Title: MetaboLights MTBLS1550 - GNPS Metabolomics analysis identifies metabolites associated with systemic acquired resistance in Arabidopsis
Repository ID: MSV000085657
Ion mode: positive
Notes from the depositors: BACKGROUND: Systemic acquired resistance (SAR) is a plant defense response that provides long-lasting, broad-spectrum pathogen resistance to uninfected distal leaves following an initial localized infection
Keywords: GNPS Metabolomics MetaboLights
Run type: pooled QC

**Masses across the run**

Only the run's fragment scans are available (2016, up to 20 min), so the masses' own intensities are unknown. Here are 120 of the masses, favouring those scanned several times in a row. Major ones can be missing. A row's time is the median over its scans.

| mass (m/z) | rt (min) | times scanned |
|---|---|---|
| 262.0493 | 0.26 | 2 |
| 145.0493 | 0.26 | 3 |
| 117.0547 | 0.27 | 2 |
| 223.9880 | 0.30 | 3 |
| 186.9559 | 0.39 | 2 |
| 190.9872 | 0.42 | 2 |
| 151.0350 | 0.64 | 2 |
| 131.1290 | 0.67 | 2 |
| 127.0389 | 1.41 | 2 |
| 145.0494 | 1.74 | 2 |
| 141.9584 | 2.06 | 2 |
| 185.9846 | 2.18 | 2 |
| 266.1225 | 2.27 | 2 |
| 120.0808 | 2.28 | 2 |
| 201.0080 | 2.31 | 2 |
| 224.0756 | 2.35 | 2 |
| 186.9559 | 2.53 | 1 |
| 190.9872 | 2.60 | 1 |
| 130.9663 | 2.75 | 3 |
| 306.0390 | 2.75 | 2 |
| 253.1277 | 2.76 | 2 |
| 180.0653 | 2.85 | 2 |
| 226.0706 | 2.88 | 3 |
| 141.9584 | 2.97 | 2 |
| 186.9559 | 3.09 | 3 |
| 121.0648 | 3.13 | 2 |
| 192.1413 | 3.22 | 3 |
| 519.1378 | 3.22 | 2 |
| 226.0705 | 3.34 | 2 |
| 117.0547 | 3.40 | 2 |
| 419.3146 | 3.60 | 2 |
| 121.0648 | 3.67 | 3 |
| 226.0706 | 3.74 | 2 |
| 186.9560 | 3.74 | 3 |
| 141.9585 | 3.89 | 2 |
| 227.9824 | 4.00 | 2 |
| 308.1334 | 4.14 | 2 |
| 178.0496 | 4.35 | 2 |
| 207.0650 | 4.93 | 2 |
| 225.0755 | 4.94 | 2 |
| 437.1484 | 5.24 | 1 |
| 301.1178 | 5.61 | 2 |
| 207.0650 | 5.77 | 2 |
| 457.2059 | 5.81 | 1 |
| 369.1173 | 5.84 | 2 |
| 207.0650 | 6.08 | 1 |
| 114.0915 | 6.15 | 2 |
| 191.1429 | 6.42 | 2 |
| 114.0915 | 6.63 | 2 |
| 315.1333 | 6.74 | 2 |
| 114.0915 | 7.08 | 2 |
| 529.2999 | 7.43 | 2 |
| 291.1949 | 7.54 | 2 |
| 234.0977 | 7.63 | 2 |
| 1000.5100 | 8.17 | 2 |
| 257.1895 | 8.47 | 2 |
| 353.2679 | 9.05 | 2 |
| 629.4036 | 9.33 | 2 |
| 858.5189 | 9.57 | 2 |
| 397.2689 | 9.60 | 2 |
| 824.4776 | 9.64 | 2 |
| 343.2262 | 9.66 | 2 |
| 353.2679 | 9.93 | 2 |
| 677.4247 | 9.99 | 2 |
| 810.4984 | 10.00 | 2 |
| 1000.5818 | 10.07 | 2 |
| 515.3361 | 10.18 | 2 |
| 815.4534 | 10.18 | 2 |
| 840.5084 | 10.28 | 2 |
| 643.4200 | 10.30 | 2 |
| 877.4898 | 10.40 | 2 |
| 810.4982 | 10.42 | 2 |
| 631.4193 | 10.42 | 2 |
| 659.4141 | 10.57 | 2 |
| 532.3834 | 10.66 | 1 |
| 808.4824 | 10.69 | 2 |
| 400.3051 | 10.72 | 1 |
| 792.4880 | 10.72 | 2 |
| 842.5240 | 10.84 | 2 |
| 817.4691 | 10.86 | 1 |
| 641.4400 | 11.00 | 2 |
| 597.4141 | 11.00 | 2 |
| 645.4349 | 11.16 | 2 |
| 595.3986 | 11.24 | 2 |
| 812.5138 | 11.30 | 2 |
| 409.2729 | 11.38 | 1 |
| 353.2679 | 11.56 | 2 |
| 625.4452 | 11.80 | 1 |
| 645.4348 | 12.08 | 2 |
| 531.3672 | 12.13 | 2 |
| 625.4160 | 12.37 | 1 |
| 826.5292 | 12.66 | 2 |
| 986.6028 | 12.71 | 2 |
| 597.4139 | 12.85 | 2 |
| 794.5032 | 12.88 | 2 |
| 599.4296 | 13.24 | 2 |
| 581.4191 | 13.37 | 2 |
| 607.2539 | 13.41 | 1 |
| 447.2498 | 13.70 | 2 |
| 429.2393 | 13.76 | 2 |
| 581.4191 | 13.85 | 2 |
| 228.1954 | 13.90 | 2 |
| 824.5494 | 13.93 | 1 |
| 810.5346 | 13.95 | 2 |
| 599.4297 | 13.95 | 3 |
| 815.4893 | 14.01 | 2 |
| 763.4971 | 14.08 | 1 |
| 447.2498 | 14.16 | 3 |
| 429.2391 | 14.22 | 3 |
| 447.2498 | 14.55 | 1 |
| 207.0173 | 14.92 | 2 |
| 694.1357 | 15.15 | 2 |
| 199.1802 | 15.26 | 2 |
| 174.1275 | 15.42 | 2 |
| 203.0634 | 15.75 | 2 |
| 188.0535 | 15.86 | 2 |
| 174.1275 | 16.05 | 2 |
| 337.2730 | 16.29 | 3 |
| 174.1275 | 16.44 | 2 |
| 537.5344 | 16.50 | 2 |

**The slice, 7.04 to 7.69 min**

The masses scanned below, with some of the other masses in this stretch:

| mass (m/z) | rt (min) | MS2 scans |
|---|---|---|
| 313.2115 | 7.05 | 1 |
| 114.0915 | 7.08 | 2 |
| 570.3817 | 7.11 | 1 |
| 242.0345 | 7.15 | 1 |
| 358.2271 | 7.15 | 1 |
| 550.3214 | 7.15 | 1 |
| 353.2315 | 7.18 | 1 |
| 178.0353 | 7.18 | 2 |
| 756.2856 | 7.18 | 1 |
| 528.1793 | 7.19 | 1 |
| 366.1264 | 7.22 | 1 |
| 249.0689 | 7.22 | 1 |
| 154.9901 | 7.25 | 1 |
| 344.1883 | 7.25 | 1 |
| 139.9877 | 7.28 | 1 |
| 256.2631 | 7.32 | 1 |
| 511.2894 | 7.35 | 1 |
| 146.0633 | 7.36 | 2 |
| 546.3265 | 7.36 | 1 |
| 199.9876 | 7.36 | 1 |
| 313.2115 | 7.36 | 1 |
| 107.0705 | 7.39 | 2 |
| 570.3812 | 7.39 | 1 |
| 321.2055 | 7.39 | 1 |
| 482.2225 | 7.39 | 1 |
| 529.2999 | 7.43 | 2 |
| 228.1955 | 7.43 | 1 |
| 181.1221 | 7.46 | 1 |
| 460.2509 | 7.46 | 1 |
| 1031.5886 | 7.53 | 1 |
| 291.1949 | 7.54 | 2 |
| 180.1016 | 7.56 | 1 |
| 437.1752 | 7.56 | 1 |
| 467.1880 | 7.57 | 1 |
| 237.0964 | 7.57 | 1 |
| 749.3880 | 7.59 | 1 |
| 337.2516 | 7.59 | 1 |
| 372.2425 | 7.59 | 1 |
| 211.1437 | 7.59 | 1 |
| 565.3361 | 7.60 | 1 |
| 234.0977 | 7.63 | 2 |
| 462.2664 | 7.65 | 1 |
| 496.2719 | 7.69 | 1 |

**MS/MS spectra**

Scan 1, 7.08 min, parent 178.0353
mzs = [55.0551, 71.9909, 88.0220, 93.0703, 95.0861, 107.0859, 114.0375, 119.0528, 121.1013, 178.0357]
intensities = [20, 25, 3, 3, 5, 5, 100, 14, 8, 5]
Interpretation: Level 2: sulforaphane | C6H11NOS2 | [M+H]+ | C[S+]([O-])CCCCN=C=S.
Peaks:
  55.0551: C4H7+
  71.9909: C2H2NS+
  114.0375: C5H8NS+ (*CCCCN=C=S)
  119.0528: C5H11OS+ (*CCCC[S+](C)[O-])
  178.0357: C6H12NOS2+ precursor

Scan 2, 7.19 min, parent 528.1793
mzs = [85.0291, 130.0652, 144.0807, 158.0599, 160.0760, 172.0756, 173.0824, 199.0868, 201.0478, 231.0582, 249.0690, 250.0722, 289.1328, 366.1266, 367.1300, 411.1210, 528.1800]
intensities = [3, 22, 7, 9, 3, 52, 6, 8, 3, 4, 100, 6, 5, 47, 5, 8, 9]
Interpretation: C26H30N3O7S+; most likely C26H29N3O7S as [M+H]+. No structure assigned. Confidence 0.96.
Peaks:
  130.0652: C9H8N+
  144.0807: C10H10N+
  158.0599: C10H8NO+
  172.0756: C11H10NO+
  199.0868: C12H11N2O+
  231.0582: C12H11N2OS+
  249.0690: C12H13N2O2S+
  366.1266: C20H20N3O2S+
  528.1800: C26H30N3O7S+ precursor

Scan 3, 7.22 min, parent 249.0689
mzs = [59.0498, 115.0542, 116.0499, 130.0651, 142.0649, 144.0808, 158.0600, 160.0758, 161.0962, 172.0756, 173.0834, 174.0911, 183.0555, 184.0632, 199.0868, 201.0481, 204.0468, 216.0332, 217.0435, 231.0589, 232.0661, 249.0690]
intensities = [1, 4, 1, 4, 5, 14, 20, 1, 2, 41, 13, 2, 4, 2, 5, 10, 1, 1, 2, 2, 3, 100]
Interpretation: Composition C12H13N2O2S+; not identified further. Confidence 0.99.
Peaks:
  115.0542: C9H7+
  130.0651: C9H8N+
  142.0649: C10H8N+
  144.0808: C10H10N+
  158.0600: C10H8NO+
  161.0962: C11H13O+
  172.0756: C11H10NO+
  173.0834: C11H11NO+•
  174.0911: C11H12NO+
  183.0555: C11H7N2O+
  199.0868: C12H11N2O+
  201.0481: C11H9N2S+
  217.0435: C11H9N2OS+
  231.0589: C12H11N2OS+
  249.0690: C12H13N2O2S+ precursor

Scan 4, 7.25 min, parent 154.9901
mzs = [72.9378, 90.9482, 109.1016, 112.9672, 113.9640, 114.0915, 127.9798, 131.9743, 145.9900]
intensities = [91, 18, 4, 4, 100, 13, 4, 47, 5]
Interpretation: Reads as inorganic or metal-containing ion. Confidence 0.80.

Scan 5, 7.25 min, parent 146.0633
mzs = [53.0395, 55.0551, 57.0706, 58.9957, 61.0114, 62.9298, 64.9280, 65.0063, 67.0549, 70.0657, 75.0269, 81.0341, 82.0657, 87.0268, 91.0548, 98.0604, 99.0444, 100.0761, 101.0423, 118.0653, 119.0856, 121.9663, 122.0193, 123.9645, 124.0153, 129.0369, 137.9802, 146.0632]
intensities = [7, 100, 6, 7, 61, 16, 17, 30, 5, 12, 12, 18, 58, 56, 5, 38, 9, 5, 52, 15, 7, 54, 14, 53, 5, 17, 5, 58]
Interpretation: [M+H]+ of C6H11NOS; best candidate, uncertain: 5-methylsulfinylpentyl nitrile, C[S+]([O-])CCCCC#N. Confidence 0.54.
Peaks:
  53.0395: C4H5+
  55.0551: C4H7+
  57.0706: C4H9+
  58.9957: C2H3S+
  61.0114: C2H5S+
  65.0063: CH5OS+
  67.0549: C5H7+
  70.0657: C4H8N+
  75.0269: C3H7S+
  81.0341: C5H5O+
  82.0657: C5H8N+
  87.0268: C4H7S+
  98.0604: C5H8NO+
  100.0761: C5H10NO+
  101.0423: C5H9S+
  129.0369: C6H9OS+
  146.0632: C6H12NOS+ precursor
Possible structures for C6H11NOS [M+H]+ (probability):
  5-methylsulfinylpentyl nitrile, C[S+]([O-])CCCCC#N: 0.54
  other: 0.46

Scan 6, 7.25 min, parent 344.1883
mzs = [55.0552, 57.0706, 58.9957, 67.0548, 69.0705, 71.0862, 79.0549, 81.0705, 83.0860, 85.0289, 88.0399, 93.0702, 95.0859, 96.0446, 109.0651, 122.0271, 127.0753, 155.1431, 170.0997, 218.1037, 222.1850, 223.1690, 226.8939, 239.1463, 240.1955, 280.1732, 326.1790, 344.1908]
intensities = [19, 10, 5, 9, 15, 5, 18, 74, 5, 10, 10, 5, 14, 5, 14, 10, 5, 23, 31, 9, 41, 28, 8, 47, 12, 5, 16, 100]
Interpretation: Tentative composition C17H30NO4S+. Confidence 0.69.
Peaks:
  55.0552: C4H7+
  57.0706: C4H9+
  58.9957: C2H3S+
  67.0548: C5H7+
  69.0705: C5H9+
  71.0862: C5H11+
  79.0549: C6H7+
  81.0705: C6H9+
  83.0860: C6H11+
  85.0289: C4H5O2+
  88.0399: C3H6NO2+
  93.0702: C7H9+
  95.0859: C7H11+
  96.0446: C5H6NO+
  109.0651: C7H9O+
  122.0271: C3H8NO2S+
  127.0753: C7H11O2+
  155.1431: C10H19O+
  170.0997: C9H16NS+
  222.1850: C14H24NO+
  223.1690: C14H23O2+
  239.1463: C14H23OS+
  240.1955: C14H26NO2+
  280.1732: C16H26NOS+
  326.1790: C17H28NO3S+
  344.1908: C17H30NO4S+ precursor

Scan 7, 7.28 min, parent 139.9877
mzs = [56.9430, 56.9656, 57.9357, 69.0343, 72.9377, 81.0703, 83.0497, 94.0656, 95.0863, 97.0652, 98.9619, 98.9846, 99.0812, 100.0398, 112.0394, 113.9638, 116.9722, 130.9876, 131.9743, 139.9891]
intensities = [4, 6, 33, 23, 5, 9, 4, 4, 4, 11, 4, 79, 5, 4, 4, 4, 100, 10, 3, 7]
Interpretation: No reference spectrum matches. Formula: undetermined.

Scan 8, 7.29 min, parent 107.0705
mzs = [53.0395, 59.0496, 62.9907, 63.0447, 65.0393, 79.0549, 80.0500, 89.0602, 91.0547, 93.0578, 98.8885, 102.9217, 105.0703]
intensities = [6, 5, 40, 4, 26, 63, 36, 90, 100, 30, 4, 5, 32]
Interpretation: Composition C4H11O3+; not identified further. Some main peaks are unassigned, so the spectrum may be mixed.

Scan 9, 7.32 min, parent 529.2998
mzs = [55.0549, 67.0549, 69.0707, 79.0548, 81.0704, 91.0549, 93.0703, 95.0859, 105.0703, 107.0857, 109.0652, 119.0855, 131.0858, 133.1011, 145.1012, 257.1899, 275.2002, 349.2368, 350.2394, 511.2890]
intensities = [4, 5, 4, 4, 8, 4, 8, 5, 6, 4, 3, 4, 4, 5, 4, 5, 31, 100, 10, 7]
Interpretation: Composition C27H45O10+; not identified further. Confidence 0.95.
Peaks:
  67.0549: C5H7+
  79.0548: C6H7+
  81.0704: C6H9+
  91.0549: C7H7+
  93.0703: C7H9+
  95.0859: C7H11+
  105.0703: C8H9+
  107.0857: C8H11+
  119.0855: C9H11+
  131.0858: C10H11+
  133.1011: C10H13+
  257.1899: C18H25O+
  275.2002: C18H27O2+
  349.2368: C21H33O4+

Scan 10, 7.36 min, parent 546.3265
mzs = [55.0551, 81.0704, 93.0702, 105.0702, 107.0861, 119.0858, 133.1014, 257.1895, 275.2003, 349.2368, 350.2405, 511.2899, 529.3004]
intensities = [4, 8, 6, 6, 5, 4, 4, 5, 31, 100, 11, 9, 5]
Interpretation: C27H48NO10+; most likely C27H44O10 as [M+NH4]+. No structure assigned. Confidence 0.96. Likely class: Fatty Acyls.
Peaks:
  55.0551: C4H7+
  81.0704: C6H9+
  93.0702: C7H9+
  105.0702: C8H9+
  107.0861: C8H11+
  119.0858: C9H11+
  257.1895: C18H25O+
  275.2003: C18H27O2+
  349.2368: C21H33O4+
  511.2899: C27H43O9+
  529.3004: C27H45O10+

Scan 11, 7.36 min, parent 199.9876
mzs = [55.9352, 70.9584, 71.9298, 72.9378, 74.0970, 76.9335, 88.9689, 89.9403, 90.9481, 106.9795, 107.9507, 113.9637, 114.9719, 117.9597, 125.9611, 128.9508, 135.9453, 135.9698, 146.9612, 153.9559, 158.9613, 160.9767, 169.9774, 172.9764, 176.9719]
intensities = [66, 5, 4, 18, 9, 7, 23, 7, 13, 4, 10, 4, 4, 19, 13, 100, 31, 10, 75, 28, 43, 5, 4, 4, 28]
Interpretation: Reads as inorganic or metal-containing ion. Confidence 0.80.

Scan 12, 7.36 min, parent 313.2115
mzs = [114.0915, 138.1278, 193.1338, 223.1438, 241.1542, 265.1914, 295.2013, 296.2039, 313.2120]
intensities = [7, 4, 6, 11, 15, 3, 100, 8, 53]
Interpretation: C16H29N2O4+; most likely C16H28N2O4 as [M+H]+. No structure assigned. Confidence 0.93.
Peaks:
  114.0915: C6H12NO+
  138.1278: C9H16N+
  193.1338: C11H17N2O+
  223.1438: C12H19N2O2+
  241.1542: C12H21N2O3+
  295.2013: C16H27N2O3+
  313.2120: C16H29N2O4+ precursor

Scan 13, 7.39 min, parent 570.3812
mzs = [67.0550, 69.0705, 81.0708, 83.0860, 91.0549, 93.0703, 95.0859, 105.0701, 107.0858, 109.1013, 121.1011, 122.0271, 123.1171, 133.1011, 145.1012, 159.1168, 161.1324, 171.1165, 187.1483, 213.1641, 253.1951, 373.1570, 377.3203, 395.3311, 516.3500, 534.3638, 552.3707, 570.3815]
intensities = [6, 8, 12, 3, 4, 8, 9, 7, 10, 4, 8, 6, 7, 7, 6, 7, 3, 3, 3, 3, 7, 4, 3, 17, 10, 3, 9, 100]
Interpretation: C31H56NO6S+; most likely C31H55NO6S as [M+H]+. No structure assigned. Confidence 0.80.
Peaks:
  67.0550: C5H7+
  69.0705: C5H9+
  81.0708: C6H9+
  83.0860: C6H11+
  91.0549: C7H7+
  93.0703: C7H9+
  95.0859: C7H11+
  105.0701: C8H9+
  107.0858: C8H11+
  109.1013: C8H13+
  121.1011: C9H13+
  122.0271: C3H8NO2S+
  123.1171: C9H15+
  133.1011: C10H13+
  145.1012: C11H13+
  159.1168: C12H15+
  161.1324: C12H17+
  171.1165: C13H15+
  187.1483: C14H19+
  213.1641: C16H21+
  253.1951: C19H25+
  373.1570: C17H27NO6S+•
  377.3203: C28H41+
  395.3311: C28H43O+
  516.3500: C31H50NO3S+
  552.3707: C31H54NO5S+
  570.3815: C31H56NO6S+ precursor

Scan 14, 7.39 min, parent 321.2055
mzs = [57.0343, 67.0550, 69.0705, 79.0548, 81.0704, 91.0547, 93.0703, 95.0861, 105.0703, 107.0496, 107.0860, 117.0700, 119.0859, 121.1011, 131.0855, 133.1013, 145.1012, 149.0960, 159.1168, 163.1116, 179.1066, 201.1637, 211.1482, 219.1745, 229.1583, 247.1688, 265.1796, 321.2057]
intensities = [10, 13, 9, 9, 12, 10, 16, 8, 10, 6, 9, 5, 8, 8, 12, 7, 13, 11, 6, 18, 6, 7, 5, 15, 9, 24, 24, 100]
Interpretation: Composition C19H29O4+; not identified further. Confidence 0.99.
Peaks:
  57.0343: C3H5O+
  67.0550: C5H7+
  69.0705: C5H9+
  79.0548: C6H7+
  81.0704: C6H9+
  91.0547: C7H7+
  93.0703: C7H9+
  95.0861: C7H11+
  105.0703: C8H9+
  107.0496: C7H7O+
  107.0860: C8H11+
  117.0700: C9H9+
  119.0859: C9H11+
  121.1011: C9H13+
  131.0855: C10H11+
  133.1013: C10H13+
  145.1012: C11H13+
  149.0960: C10H13O+
  159.1168: C12H15+
  163.1116: C11H15O+
  179.1066: C11H15O2+
  201.1637: C15H21+
  211.1482: C16H19+
  219.1745: C15H23O+
  229.1583: C16H21O+
  247.1688: C16H23O2+
  265.1796: C16H25O3+
  321.2057: C19H29O4+ precursor

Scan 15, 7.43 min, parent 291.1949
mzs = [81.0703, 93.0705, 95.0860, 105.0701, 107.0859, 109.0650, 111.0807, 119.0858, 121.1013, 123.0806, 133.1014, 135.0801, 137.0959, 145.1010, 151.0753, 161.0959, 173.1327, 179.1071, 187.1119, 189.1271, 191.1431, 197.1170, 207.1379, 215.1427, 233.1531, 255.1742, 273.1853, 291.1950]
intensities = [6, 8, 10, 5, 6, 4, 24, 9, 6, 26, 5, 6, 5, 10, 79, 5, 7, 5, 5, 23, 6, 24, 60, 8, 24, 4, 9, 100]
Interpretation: Composition C18H27O3+; not identified further. Confidence 0.99.
Peaks:
  81.0703: C6H9+
  93.0705: C7H9+
  95.0860: C7H11+
  105.0701: C8H9+
  107.0859: C8H11+
  109.0650: C7H9O+
  111.0807: C7H11O+
  119.0858: C9H11+
  121.1013: C9H13+
  123.0806: C8H11O+
  133.1014: C10H13+
  135.0801: C9H11O+
  137.0959: C9H13O+
  145.1010: C11H13+
  151.0753: C9H11O2+
  161.0959: C11H13O+
  173.1327: C13H17+
  179.1071: C11H15O2+
  187.1119: C13H15O+
  189.1271: C13H17O+
  191.1431: C13H19O+
  197.1170: C11H17O3+
  207.1379: C13H19O2+
  215.1427: C15H19O+
  233.1531: C15H21O2+
  255.1742: C18H23O+
  273.1853: C18H25O2+
  291.1950: C18H27O3+ precursor

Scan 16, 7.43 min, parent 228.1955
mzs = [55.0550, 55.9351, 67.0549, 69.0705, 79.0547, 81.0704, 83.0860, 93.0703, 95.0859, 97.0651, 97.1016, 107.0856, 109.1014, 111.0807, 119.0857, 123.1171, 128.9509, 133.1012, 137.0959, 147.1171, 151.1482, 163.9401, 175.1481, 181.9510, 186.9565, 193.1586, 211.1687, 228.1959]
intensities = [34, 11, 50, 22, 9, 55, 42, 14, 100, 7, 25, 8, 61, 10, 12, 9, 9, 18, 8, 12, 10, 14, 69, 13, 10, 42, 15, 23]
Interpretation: Composition C13H26NO2+; not identified further. Confidence 1.00. Likely class: Fatty Acyls.
Peaks:
  55.0550: C4H7+
  67.0549: C5H7+
  69.0705: C5H9+
  79.0547: C6H7+
  81.0704: C6H9+
  83.0860: C6H11+
  93.0703: C7H9+
  95.0859: C7H11+
  97.0651: C6H9O+
  97.1016: C7H13+
  107.0856: C8H11+
  109.1014: C8H13+
  111.0807: C7H11O+
  119.0857: C9H11+
  123.1171: C9H15+
  133.1012: C10H13+
  147.1171: C11H15+
  151.1482: C11H19+
  175.1481: C13H19+
  193.1586: C13H21O+
  211.1687: C13H23O2+
  228.1959: C13H26NO2+ precursor

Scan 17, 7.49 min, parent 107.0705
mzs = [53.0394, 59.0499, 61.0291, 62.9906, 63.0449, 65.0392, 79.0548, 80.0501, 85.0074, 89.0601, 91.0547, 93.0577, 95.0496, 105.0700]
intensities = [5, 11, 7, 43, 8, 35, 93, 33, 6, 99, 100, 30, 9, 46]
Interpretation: Composition C4H11O3+; not identified further. Some main peaks are unassigned, so the spectrum may be mixed.

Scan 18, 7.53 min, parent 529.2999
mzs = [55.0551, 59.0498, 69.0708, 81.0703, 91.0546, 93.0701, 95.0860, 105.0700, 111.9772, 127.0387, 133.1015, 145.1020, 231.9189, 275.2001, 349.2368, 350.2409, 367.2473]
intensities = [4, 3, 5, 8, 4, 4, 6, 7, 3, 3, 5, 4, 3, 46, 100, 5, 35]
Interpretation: Comes out with scan 10, and together they fit one molecule, C27H44O10, as [M+NH4]+ there and [M+H]+ here. So this ion is probably C27H45O10+.
Peaks:
  69.0708: C5H9+
  81.0703: C6H9+
  91.0546: C7H7+
  95.0860: C7H11+
  105.0700: C8H9+
  133.1015: C10H13+
  145.1020: C11H13+
  275.2001: C18H27O2+
  349.2368: C21H33O4+
  367.2473: C21H35O5+

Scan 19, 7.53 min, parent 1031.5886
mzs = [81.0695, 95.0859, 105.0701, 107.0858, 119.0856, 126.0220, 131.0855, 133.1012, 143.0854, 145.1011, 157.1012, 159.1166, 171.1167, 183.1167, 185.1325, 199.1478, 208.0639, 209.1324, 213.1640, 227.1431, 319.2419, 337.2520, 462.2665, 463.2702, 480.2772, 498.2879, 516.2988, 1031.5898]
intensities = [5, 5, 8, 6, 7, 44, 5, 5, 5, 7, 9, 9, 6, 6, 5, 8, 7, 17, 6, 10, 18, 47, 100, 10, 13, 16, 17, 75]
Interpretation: Composition C52H91N2O14S2+; not identified further. Confidence 1.00. Likely class: Steroids and steroid derivatives.
Peaks:
  81.0695: C6H9+
  95.0859: C7H11+
  105.0701: C8H9+
  107.0858: C8H11+
  119.0856: C9H11+
  126.0220: C2H8NO3S+
  131.0855: C10H11+
  133.1012: C10H13+
  143.0854: C11H11+
  145.1011: C11H13+
  157.1012: C12H13+
  159.1166: C12H15+
  171.1167: C13H15+
  183.1167: C14H15+
  185.1325: C14H17+
  199.1478: C15H19+
  208.0639: C7H14NO4S+
  213.1640: C16H21+
  227.1431: C16H19O+
  462.2665: C26H40NO4S+
  1031.5898: C52H91N2O14S2+ precursor

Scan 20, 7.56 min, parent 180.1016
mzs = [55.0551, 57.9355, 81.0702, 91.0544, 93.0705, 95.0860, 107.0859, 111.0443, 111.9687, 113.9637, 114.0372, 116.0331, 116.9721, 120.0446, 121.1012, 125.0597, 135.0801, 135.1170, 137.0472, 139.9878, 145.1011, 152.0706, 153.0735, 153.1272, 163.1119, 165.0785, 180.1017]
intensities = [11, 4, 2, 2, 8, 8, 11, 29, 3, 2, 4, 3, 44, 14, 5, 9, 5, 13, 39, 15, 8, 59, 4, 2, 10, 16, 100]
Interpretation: C10H14NO2+; most likely C10H13NO2 as [M+H]+. No structure assigned. Confidence 0.97.
Peaks:
  55.0551: C4H7+
  93.0705: C7H9+
  95.0860: C7H11+
  107.0859: C8H11+
  111.0443: C6H7O2+
  120.0446: C7H6NO+
  121.1012: C9H13+
  125.0597: C7H9O2+
  135.0801: C9H11O+
  137.0472: C7H7NO2+•
  152.0706: C8H10NO2+
  165.0785: C9H11NO2+•
  180.1017: C10H14NO2+ precursor
Possible structures for C10H13NO2 [M+H]+ (probability):
  ethyl 4-(methylamino)benzoate, CCOC(=O)c1ccc(NC)cc1: 0.40
  other: 0.60

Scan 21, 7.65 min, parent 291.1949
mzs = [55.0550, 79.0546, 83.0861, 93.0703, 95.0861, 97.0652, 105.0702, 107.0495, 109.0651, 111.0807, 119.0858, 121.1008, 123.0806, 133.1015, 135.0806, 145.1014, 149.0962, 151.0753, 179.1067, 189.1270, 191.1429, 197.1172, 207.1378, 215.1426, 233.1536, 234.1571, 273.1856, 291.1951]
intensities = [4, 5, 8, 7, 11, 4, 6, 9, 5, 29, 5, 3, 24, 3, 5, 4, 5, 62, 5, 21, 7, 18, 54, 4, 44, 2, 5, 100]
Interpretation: Composition C18H27O3+; not identified further. Confidence 0.99.
Peaks:
  55.0550: C4H7+
  79.0546: C6H7+
  83.0861: C6H11+
  93.0703: C7H9+
  95.0861: C7H11+
  97.0652: C6H9O+
  105.0702: C8H9+
  107.0495: C7H7O+
  109.0651: C7H9O+
  111.0807: C7H11O+
  119.0858: C9H11+
  121.1008: C9H13+
  123.0806: C8H11O+
  133.1015: C10H13+
  135.0806: C9H11O+
  145.1014: C11H13+
  149.0962: C10H13O+
  151.0753: C9H11O2+
  179.1067: C11H15O2+
  189.1270: C13H17O+
  191.1429: C13H19O+
  197.1172: C11H17O3+
  207.1378: C13H19O2+
  215.1426: C15H19O+
  233.1536: C15H21O2+
  273.1856: C18H25O2+
  291.1951: C18H27O3+ precursor

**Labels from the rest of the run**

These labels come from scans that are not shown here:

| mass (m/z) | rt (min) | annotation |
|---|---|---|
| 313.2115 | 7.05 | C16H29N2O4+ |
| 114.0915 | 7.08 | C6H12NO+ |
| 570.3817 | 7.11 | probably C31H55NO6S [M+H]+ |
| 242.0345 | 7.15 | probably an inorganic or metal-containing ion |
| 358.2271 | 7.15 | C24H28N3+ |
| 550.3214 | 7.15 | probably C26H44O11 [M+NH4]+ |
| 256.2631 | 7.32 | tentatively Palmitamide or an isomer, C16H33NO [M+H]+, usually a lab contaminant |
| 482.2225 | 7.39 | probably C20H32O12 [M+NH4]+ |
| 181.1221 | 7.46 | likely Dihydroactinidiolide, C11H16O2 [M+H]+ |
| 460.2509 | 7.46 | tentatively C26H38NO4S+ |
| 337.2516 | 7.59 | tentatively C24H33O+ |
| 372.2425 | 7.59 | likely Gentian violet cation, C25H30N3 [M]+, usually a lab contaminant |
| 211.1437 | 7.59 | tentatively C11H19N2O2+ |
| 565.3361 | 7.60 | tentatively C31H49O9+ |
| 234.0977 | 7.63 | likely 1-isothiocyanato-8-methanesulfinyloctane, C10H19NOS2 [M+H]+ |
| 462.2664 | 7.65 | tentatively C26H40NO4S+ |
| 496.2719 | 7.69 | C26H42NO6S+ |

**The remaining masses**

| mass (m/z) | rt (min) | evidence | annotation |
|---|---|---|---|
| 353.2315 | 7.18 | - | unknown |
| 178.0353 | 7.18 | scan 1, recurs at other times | putatively sulforaphane, C6H11NOS2 [M+H]+ (perhaps background, or a peak's tail) |
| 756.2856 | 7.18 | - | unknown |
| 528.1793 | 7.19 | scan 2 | probably C26H29N3O7S [M+H]+ |
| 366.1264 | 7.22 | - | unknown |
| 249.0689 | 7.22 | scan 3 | C12H13N2O2S+ |
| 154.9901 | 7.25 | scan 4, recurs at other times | probably an inorganic or metal-containing ion (perhaps background, or a peak's tail) |
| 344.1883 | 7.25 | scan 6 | tentatively C17H30NO4S+ |
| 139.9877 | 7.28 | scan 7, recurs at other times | unknown (perhaps background, or a peak's tail) |
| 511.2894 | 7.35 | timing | probably [M+H-H2O]+ of the molecule that gives 546.3265 (C27H44O10) |
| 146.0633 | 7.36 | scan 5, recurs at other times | tentatively 5-methylsulfinylpentyl nitrile, C6H11NOS [M+H]+ (perhaps background, or a peak's tail) |
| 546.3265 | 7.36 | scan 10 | probably C27H44O10 [M+NH4]+ |
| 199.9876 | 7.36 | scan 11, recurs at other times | probably an inorganic or metal-containing ion (perhaps background, or a peak's tail) |
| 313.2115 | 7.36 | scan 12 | probably C16H28N2O4 [M+H]+ |
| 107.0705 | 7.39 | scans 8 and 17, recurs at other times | probably C4H11O3+ (the spectrum may be mixed) (perhaps background, or a peak's tail) |
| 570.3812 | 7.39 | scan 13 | probably C31H55NO6S [M+H]+ |
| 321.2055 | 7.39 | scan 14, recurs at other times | C19H29O4+ (perhaps background, or a peak's tail) |
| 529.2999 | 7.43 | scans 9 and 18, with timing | probably [M+H]+ of the molecule that gives 546.3265 (C27H44O10) |
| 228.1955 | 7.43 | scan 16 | C13H26NO2+ |
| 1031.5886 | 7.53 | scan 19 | C52H91N2O14S2+ |
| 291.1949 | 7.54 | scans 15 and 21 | C18H27O3+ |
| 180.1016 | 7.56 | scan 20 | probably C10H13NO2 [M+H]+ |
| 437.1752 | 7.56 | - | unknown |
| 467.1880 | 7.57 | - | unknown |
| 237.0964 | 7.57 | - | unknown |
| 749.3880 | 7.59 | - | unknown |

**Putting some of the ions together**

- At 7.36 min, 3 masses probably come from one molecule, C27H44O10: 546.3265 [M+NH4]+, 529.2999 [M+H]+ and 511.2894 [M+H-H2O]+.